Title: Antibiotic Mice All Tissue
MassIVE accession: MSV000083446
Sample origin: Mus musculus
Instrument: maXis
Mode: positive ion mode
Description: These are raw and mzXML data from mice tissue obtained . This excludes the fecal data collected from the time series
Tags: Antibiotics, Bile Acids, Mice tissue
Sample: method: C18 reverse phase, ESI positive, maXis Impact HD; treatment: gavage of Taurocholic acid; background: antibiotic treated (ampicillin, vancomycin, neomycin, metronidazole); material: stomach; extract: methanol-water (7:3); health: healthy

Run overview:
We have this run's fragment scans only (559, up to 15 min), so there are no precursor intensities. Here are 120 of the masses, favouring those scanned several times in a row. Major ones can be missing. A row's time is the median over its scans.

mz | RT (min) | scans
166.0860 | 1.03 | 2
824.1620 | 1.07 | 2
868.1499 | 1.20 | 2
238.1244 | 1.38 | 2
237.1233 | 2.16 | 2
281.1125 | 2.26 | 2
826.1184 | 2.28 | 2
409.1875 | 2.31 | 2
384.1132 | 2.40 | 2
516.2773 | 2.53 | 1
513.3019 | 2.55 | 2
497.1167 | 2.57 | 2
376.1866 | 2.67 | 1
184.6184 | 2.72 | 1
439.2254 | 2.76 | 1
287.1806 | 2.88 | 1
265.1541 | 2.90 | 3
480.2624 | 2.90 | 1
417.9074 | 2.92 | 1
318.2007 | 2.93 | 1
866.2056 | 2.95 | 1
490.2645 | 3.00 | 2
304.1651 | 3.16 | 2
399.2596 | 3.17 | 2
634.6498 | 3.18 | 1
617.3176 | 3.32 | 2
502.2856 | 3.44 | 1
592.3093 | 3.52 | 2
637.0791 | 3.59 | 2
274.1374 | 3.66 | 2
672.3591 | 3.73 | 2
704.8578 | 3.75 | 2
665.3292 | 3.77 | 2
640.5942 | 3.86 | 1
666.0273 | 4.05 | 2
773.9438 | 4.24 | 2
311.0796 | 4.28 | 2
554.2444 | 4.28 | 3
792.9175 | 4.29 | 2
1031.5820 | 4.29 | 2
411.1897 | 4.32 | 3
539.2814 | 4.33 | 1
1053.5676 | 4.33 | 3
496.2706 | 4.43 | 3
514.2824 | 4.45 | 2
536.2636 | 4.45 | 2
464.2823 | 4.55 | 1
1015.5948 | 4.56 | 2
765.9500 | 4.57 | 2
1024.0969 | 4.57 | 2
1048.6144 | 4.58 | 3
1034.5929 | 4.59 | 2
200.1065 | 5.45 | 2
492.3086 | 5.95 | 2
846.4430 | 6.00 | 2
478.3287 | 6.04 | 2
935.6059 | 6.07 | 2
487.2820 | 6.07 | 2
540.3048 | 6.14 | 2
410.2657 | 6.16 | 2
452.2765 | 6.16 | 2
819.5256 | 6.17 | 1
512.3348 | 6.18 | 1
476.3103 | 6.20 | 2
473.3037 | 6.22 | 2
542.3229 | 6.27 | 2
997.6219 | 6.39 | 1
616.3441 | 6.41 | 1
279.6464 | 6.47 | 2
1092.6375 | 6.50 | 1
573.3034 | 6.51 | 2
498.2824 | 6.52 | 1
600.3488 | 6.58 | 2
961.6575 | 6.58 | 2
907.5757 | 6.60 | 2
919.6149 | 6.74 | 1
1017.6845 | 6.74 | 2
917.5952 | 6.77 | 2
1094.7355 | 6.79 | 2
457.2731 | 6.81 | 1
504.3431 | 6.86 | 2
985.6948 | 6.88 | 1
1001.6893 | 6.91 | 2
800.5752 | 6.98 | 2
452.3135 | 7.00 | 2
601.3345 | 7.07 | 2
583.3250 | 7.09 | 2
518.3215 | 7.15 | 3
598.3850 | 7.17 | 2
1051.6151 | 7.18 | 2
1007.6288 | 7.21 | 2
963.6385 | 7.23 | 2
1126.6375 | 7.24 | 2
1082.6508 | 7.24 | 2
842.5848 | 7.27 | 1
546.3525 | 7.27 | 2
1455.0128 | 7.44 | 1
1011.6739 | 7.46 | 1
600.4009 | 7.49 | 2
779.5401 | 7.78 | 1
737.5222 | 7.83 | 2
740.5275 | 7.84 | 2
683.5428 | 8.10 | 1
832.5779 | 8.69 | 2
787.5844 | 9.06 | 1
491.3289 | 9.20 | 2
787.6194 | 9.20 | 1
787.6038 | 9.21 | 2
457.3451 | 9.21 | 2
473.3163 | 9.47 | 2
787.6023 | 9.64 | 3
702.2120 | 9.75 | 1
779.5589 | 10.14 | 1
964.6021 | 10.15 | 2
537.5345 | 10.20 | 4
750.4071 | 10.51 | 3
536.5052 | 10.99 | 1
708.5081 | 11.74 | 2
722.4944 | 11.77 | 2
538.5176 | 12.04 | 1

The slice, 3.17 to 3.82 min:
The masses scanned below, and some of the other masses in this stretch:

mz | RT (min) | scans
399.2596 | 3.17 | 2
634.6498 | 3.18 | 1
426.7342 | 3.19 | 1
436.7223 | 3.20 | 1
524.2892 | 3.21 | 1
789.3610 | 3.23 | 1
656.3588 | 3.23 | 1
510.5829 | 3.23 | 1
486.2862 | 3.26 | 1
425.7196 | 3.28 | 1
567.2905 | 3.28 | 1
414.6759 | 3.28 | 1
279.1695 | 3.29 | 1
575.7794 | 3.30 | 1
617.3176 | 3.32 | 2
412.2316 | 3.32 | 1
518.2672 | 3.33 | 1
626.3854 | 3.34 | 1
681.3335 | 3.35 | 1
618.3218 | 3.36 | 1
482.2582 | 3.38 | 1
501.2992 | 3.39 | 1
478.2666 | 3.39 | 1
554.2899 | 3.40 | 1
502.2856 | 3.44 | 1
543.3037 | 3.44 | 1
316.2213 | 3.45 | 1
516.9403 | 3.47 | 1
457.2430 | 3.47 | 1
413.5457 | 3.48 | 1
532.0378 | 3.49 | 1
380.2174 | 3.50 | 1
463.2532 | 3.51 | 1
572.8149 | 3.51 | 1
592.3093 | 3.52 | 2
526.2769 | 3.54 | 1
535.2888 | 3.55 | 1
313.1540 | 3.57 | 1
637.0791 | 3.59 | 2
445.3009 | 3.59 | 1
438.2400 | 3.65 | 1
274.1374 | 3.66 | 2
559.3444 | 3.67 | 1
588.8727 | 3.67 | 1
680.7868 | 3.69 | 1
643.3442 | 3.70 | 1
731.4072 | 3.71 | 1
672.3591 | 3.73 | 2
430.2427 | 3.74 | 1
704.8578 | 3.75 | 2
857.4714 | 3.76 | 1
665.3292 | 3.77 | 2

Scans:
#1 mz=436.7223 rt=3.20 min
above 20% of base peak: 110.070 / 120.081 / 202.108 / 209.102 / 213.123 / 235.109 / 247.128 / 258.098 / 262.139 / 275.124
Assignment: By mass alone: 120.081 C8H10N+. Commonly read as 120.081 (phenylalanine immonium), though other structures fit. No formula scored well. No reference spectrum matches.

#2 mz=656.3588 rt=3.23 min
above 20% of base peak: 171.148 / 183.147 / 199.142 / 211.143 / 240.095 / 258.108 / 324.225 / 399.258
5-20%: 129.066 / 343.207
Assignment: No formula scored well. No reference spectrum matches.

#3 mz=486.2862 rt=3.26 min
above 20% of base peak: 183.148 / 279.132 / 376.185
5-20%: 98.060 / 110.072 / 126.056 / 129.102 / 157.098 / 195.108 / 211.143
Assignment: No formula scored well. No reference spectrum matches.

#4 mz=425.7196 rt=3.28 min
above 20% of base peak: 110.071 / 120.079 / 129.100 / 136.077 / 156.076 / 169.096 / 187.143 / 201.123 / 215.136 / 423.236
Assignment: No formula scored well. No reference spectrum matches.

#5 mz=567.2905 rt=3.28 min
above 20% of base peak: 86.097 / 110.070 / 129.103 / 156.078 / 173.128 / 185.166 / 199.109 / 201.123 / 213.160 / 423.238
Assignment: By mass alone: 86.097 C5H12N+. Commonly read as 86.097 (leucine or isoleucine immonium), though other structures fit. No formula scored well. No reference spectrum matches.

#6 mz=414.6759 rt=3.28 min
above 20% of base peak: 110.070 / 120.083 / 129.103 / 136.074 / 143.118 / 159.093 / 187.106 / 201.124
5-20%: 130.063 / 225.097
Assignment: By mass alone: 129.103 C6H13N2O+. No formula scored well. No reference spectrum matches.

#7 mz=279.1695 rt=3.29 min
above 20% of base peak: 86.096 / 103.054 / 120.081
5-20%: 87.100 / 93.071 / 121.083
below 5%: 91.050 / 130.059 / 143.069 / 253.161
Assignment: Tentatively 2-[[(2S)-2-amino-3-phenylpropanoyl]amino]hexanoic acid, CCCCC(NC(=O)C(N)Cc1ccccc1)C(=O)O or a related isomer (C15H22N2O3, [M+H]+). This scan alone may not settle the call.
Assigned peaks: 86.096 C5H12N+; 91.050 C2H7N2O2+; 93.071 C7H9+; 103.054 C8H7+; 120.081 C8H10N+

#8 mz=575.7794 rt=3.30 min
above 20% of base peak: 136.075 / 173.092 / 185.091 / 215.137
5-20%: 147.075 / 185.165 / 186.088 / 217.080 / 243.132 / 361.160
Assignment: By mass alone: 147.075 C5H11N2O3+. No formula scored well. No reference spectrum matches.

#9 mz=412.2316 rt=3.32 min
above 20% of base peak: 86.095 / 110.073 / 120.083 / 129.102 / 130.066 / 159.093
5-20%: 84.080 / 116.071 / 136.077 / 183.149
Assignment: By mass alone: 116.071 C5H10NO2+, 86.095 C5H12N+, 84.080 C5H10N+. Commonly read as 84.080 (lysine or pipecolate immonium), though other structures fit. No formula scored well. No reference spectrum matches.

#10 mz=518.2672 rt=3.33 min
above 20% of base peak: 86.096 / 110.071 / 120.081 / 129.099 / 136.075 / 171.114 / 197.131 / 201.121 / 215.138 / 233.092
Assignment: By mass alone: 120.081 C8H10N+, 86.096 C5H12N+. Commonly read as 120.081 (phenylalanine immonium), 86.096 (leucine or isoleucine immonium), though other structures fit. No formula scored well. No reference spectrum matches.

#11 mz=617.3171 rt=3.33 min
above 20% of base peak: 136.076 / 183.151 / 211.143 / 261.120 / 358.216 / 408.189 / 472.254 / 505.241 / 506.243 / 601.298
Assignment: No formula scored well. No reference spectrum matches.

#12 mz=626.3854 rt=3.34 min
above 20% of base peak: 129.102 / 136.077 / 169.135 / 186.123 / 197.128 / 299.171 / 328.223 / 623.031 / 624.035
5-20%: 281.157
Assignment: Likely formula C29H51N7O8 ([M+H]+, ion C29H52N7O8+).
Assigned peaks: 129.102 C6H13N2O+; 136.077 C8H10NO+; 186.123 C8H16N3O2+; 197.128 C10H17N2O2+

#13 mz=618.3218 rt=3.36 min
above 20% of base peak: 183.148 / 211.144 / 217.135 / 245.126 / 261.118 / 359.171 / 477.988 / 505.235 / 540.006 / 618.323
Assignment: Likely formula C29H43N7O8 ([M+H]+, ion C29H44N7O8+). Class: Polypeptides.
Assigned peaks: 183.148 C10H19N2O+; 211.144 C11H19N2O2+; 217.135 C13H17N2O+; 261.118 C9H17N4O5+; 505.235 C23H33N6O7+; 618.323 C29H44N7O8+ precursor
Candidates for C29H43N7O8 [M+H]+, with the chance of each: CCC(C)C(N)C(=O)N1CCCC1C(=O)NC(Cc1ccccc1)C(=O)NC(CC(N)=O)C(=O)NC(CCC(N)=O)C(=O)O (in silico) (0.11); something else (0.89)

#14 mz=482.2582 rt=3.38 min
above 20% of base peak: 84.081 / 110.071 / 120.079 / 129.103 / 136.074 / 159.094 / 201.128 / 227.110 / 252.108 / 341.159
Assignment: By mass alone: 84.081 C5H10N+. Commonly read as 84.081 (lysine or pipecolate immonium), though other structures fit. No formula scored well. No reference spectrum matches.

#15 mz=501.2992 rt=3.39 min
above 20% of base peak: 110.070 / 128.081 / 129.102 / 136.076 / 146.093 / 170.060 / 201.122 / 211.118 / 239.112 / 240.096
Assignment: Likely formula C22H40N6O7 ([M+H]+, ion C22H41N6O7+). This scan alone may not settle the call.
Assigned peaks: 110.070 C5H8N3+; 128.081 C5H10N3O+; 129.102 C6H13N2O+; 136.076 C8H10NO+; 146.093 C5H12N3O2+; 170.060 C11H8NO+; 201.122 C9H17N2O3+; 240.096 C10H14N3O4+

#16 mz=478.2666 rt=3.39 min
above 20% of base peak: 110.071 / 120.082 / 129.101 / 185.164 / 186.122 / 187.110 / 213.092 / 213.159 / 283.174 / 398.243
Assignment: Ion formula probably C23H36N5O6+. This spectrum alone may not be enough to confirm it.
Assigned peaks: 110.071 C5H8N3+; 129.101 C6H13N2O+; 185.164 C10H21N2O+; 186.122 C8H16N3O2+; 187.110 C13H15O+; 213.159 C11H21N2O2+; 283.174 C13H23N4O3+
Candidates for C23H35N5O6 [M+H]+, with the chance of each: CC(C)C(NC(=O)C(NC(=O)C(Cc1ccccc1)NC(=O)C(N)CC(N)=O)C(C)C)C(=O)O (in silico) (0.12); something else (0.88)

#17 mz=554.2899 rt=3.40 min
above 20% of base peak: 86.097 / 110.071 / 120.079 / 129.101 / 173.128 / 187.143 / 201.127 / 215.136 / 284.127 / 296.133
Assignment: By mass alone: 86.097 C5H12N+. Commonly read as 86.097 (leucine or isoleucine immonium), though other structures fit. No formula scored well. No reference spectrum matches.

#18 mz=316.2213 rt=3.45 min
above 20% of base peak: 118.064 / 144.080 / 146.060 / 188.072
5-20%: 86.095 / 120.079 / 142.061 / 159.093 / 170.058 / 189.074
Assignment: Ion formula probably C15H30N3O4+.
Assigned peaks: 86.095 C5H12N+; 118.064 C8H8N+; 142.061 C5H8N3O2+; 144.080 C10H10N+; 146.060 C9H8NO+

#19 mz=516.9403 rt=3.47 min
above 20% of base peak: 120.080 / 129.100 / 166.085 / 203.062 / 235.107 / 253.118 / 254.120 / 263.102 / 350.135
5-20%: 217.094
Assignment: No formula scored well. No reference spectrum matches.

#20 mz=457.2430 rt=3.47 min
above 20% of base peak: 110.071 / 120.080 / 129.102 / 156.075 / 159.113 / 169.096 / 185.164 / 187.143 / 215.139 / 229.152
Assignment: No formula scored well. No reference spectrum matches.

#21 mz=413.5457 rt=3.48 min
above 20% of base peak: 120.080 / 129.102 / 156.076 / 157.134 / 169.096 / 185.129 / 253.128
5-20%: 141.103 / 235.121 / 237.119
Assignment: By mass alone: 141.103 C7H13N2O+. No formula scored well. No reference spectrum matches.

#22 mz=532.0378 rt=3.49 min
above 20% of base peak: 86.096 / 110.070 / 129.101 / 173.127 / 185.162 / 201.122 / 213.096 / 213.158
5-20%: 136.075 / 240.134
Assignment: By mass alone: 86.096 C5H12N+. Commonly read as 86.096 (leucine or isoleucine immonium), though other structures fit. No formula scored well. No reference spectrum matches.

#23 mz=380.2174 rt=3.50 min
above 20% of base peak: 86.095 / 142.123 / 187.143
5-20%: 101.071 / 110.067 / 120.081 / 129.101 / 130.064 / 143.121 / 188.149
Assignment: Tentatively Thr-Ile-Phe, CCC(C)C(NC(=O)C(N)C(C)O)C(=O)NC(Cc1ccccc1)C(=O)O or a related isomer (C19H29N3O5, [M+H]+). Class: Polypeptides.
Assigned peaks: 86.095 C5H12N+; 101.071 C4H9N2O+; 120.081 C8H10N+; 129.101 C6H13N2O+; 130.064 C9H8N+; 142.123 C8H16NO+; 187.143 C9H19N2O2+
Candidates for C19H29N3O5 [M+H]+, with the chance of each: Thr-Ile-Phe, CCC(C)C(NC(=O)C(N)C(C)O)C(=O)NC(Cc1ccccc1)C(=O)O (0.08); Ile-Thr-Phe, CCC(C)C(N)C(=O)NC(C(=O)NC(Cc1ccccc1)C(=O)O)C(C)O (0.05); Leu-Thr-Phe, CC(C)CC(N)C(=O)NC(C(=O)NC(Cc1ccccc1)C(=O)O)C(C)O (0.04); Thr-Leu-Phe, CC(C)CC(NC(=O)C(N)C(C)O)C(=O)NC(Cc1ccccc1)C(=O)O (0.04); something else (0.79)

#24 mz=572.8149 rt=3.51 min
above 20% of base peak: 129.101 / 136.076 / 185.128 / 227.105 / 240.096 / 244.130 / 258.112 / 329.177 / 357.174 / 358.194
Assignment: By mass alone: 136.076 C8H10NO+. Commonly read as 136.076 (tyrosine immonium), though other structures fit. No formula scored well. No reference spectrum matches.

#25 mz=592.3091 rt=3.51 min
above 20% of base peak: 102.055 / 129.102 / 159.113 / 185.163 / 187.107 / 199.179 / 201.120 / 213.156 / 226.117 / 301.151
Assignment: Ion formula probably C27H42N7O8+. This spectrum alone may not be enough to confirm it.
Assigned peaks: 102.055 C4H8NO2+; 129.102 C6H13N2O+; 159.113 C7H15N2O2+; 187.107 C8H15N2O3+; 199.179 C11H23N2O+; 226.117 C10H16N3O3+

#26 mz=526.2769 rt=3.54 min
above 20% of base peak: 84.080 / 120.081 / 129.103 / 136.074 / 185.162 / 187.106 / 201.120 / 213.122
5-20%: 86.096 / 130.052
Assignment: By mass alone: 129.103 C6H13N2O+, 120.081 C8H10N+, 86.096 C5H12N+, 84.080 C5H10N+. Commonly read as 120.081 (phenylalanine immonium), 86.096 (leucine or isoleucine immonium), 84.080 (lysine or pipecolate immonium), though other structures fit. No formula scored well. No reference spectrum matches.

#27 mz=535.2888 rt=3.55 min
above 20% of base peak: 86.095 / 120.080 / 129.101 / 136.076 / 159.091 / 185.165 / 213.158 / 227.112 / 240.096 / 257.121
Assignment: By mass alone: 120.080 C8H10N+, 86.095 C5H12N+. Commonly read as 120.080 (phenylalanine immonium), 86.095 (leucine or isoleucine immonium), though other structures fit. No formula scored well. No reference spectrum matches.

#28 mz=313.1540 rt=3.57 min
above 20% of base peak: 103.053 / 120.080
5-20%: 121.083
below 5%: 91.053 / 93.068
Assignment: [M+H]+ of C18H20N2O3; probably Phe-Phe, NC(Cc1ccccc1)C(=O)NC(Cc1ccccc1)C(=O)O or a near isomer. Class: Carboxylic acids and derivatives.
Assigned peaks: 103.053 C8H7+; 120.080 C8H10N+

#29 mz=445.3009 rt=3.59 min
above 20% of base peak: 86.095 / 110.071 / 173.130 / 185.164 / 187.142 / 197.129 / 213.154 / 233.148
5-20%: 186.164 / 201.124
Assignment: By mass alone: 86.095 C5H12N+. Commonly read as 86.095 (leucine or isoleucine immonium), though other structures fit. No formula scored well. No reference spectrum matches.

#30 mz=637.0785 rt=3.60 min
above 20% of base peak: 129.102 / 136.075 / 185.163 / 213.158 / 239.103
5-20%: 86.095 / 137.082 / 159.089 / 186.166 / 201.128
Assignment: By mass alone: 86.095 C5H12N+. No formula scored well. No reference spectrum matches.

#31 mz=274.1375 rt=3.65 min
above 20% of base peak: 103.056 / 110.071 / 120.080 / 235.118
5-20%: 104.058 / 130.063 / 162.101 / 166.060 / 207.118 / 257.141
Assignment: Formula candidates: C15H20N3S+, score 0.56. If right, neutral C15H19N3S, [M+H]+. If C15H20N3S+: assigned ions: 207.118 C13H19S+, 162.101 C9H12N3+, 120.080 C8H10N+, 110.071 C5H8N3+, 103.056 C5H11S+. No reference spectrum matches.

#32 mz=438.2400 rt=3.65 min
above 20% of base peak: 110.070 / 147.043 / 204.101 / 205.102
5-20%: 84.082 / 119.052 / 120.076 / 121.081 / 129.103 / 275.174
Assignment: Tentatively Dicoumaroyl Spermidine, O=C(C=Cc1ccc(O)cc1)NCCCCNCCCNC(=O)C=Cc1ccc(O)cc1 (C25H31N3O4, [M+H]+).
Assigned peaks: 110.070 C5H8N3+; 120.076 C3H10N3O2+; 129.103 C6H13N2O+; 147.043 C9H7O2+; 204.101 C12H14NO2+; 275.174 C16H23N2O2+
Candidates for C25H31N3O4 [M+H]+, with the chance of each: Dicoumaroyl Spermidine, O=C(C=Cc1ccc(O)cc1)NCCCCNCCCNC(=O)C=Cc1ccc(O)cc1 (0.67); something else (0.33)

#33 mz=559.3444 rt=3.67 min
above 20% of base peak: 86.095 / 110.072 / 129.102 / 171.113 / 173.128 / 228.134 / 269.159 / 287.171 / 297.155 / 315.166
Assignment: Likely formula C25H46N6O8 ([M+H]+, ion C25H47N6O8+). This scan alone may not settle the call.
Assigned peaks: 129.102 C6H13N2O+; 171.113 C8H15N2O2+; 173.128 C8H17N2O2+; 228.134 C10H18N3O3+; 287.171 C12H23N4O4+; 315.166 C13H23N4O5+

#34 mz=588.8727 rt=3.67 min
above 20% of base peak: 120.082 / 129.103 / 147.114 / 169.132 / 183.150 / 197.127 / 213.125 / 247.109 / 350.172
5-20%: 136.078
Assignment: No formula scored well. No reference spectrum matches.

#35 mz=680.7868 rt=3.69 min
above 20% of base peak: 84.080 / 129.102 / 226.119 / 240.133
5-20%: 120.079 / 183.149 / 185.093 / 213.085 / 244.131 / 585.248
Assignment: By mass alone: 84.080 C5H10N+. Commonly read as 84.080 (lysine or pipecolate immonium), though other structures fit. No formula scored well. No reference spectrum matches.

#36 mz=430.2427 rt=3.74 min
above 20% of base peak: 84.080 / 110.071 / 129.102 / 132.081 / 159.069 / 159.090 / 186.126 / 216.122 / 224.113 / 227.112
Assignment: Ion formula C21H36NO8+; adduct and structure open. This scan alone may not settle the call.
Assigned peaks: 84.080 C5H10N+; 132.081 C9H10N+; 186.126 C13H16N+; 216.122 C10H18NO4+; 224.113 C8H18NO6+; 227.112 C8H19O7+

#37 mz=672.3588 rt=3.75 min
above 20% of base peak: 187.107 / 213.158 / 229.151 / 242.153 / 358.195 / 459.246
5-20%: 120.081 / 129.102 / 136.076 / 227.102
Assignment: By mass alone: 120.081 C8H10N+. Commonly read as 120.081 (phenylalanine immonium), though other structures fit. No formula scored well. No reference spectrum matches.

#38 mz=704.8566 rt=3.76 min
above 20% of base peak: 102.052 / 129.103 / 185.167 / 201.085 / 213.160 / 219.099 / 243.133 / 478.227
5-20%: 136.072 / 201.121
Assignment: By mass alone: 129.103 C6H13N2O+. No formula scored well. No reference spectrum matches.

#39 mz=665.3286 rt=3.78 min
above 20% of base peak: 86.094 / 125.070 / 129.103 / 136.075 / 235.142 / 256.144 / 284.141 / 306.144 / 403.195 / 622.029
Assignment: Likely formula C34H44N6O8 ([M+H]+, ion C34H45N6O8+).
Assigned peaks: 125.070 C6H9N2O+; 129.103 C6H13N2O+; 136.075 C8H10NO+; 256.144 C15H18N3O+; 306.144 C15H20N3O4+
Candidates for C34H44N6O8 [M+H]+, with the chance of each: CC(C)C(N)C(=O)NC(Cc1ccc(O)cc1)C(=O)N1CCCC1C(=O)NC(Cc1c[nH]c2ccccc12)C(=O)NC(C(=O)O)C(C)O (0.40); something else (0.60)

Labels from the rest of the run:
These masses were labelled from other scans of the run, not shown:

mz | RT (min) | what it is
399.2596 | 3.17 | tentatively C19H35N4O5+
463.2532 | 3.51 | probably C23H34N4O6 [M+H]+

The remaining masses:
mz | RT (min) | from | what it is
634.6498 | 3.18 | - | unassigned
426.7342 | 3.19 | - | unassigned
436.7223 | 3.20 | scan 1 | unassigned
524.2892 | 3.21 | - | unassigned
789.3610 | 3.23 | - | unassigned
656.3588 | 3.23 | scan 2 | unassigned
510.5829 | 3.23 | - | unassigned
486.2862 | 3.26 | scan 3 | unassigned
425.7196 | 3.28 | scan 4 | unassigned
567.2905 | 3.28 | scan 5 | unassigned
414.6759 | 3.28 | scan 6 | unassigned
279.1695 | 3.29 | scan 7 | tentatively 2-[[(2S)-2-amino-3-phenylpropanoyl]amino]hexanoic acid or an isomer, C15H22N2O3 [M+H]+
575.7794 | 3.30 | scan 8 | unassigned
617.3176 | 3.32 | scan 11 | unassigned
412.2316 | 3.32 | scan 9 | unassigned
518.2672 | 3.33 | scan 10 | unassigned
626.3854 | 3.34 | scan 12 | probably C29H51N7O8 [M+H]+
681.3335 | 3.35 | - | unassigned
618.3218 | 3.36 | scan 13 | probably C29H43N7O8 [M+H]+
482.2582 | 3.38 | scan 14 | unassigned
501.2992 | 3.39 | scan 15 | probably C22H40N6O7 [M+H]+
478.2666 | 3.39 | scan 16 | tentatively C23H36N5O6+
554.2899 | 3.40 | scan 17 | unassigned
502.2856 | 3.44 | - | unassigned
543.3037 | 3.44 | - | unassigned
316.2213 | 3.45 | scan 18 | tentatively C15H30N3O4+
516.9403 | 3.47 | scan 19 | unassigned
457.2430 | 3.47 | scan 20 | unassigned
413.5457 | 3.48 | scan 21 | unassigned
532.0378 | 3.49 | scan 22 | unassigned
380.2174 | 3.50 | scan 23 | tentatively Thr-Ile-Phe or an isomer, C19H29N3O5 [M+H]+
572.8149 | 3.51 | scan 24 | unassigned
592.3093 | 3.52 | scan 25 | tentatively C27H42N7O8+
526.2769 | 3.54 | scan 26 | unassigned
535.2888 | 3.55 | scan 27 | unassigned
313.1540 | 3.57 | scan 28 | likely Phe-Phe or an isomer, C18H20N2O3 [M+H]+
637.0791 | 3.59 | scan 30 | unassigned
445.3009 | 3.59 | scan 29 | unassigned
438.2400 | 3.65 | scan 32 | tentatively Dicoumaroyl Spermidine, C25H31N3O4 [M+H]+
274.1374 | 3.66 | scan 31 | unassigned
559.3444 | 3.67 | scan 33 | probably C25H46N6O8 [M+H]+
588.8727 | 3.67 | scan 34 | unassigned
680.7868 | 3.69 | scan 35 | unassigned
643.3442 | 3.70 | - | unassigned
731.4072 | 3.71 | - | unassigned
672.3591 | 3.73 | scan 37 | unassigned
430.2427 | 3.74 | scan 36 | probably C21H36NO8+
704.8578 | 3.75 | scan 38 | unassigned
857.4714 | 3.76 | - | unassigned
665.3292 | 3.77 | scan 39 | probably C34H44N6O8 [M+H]+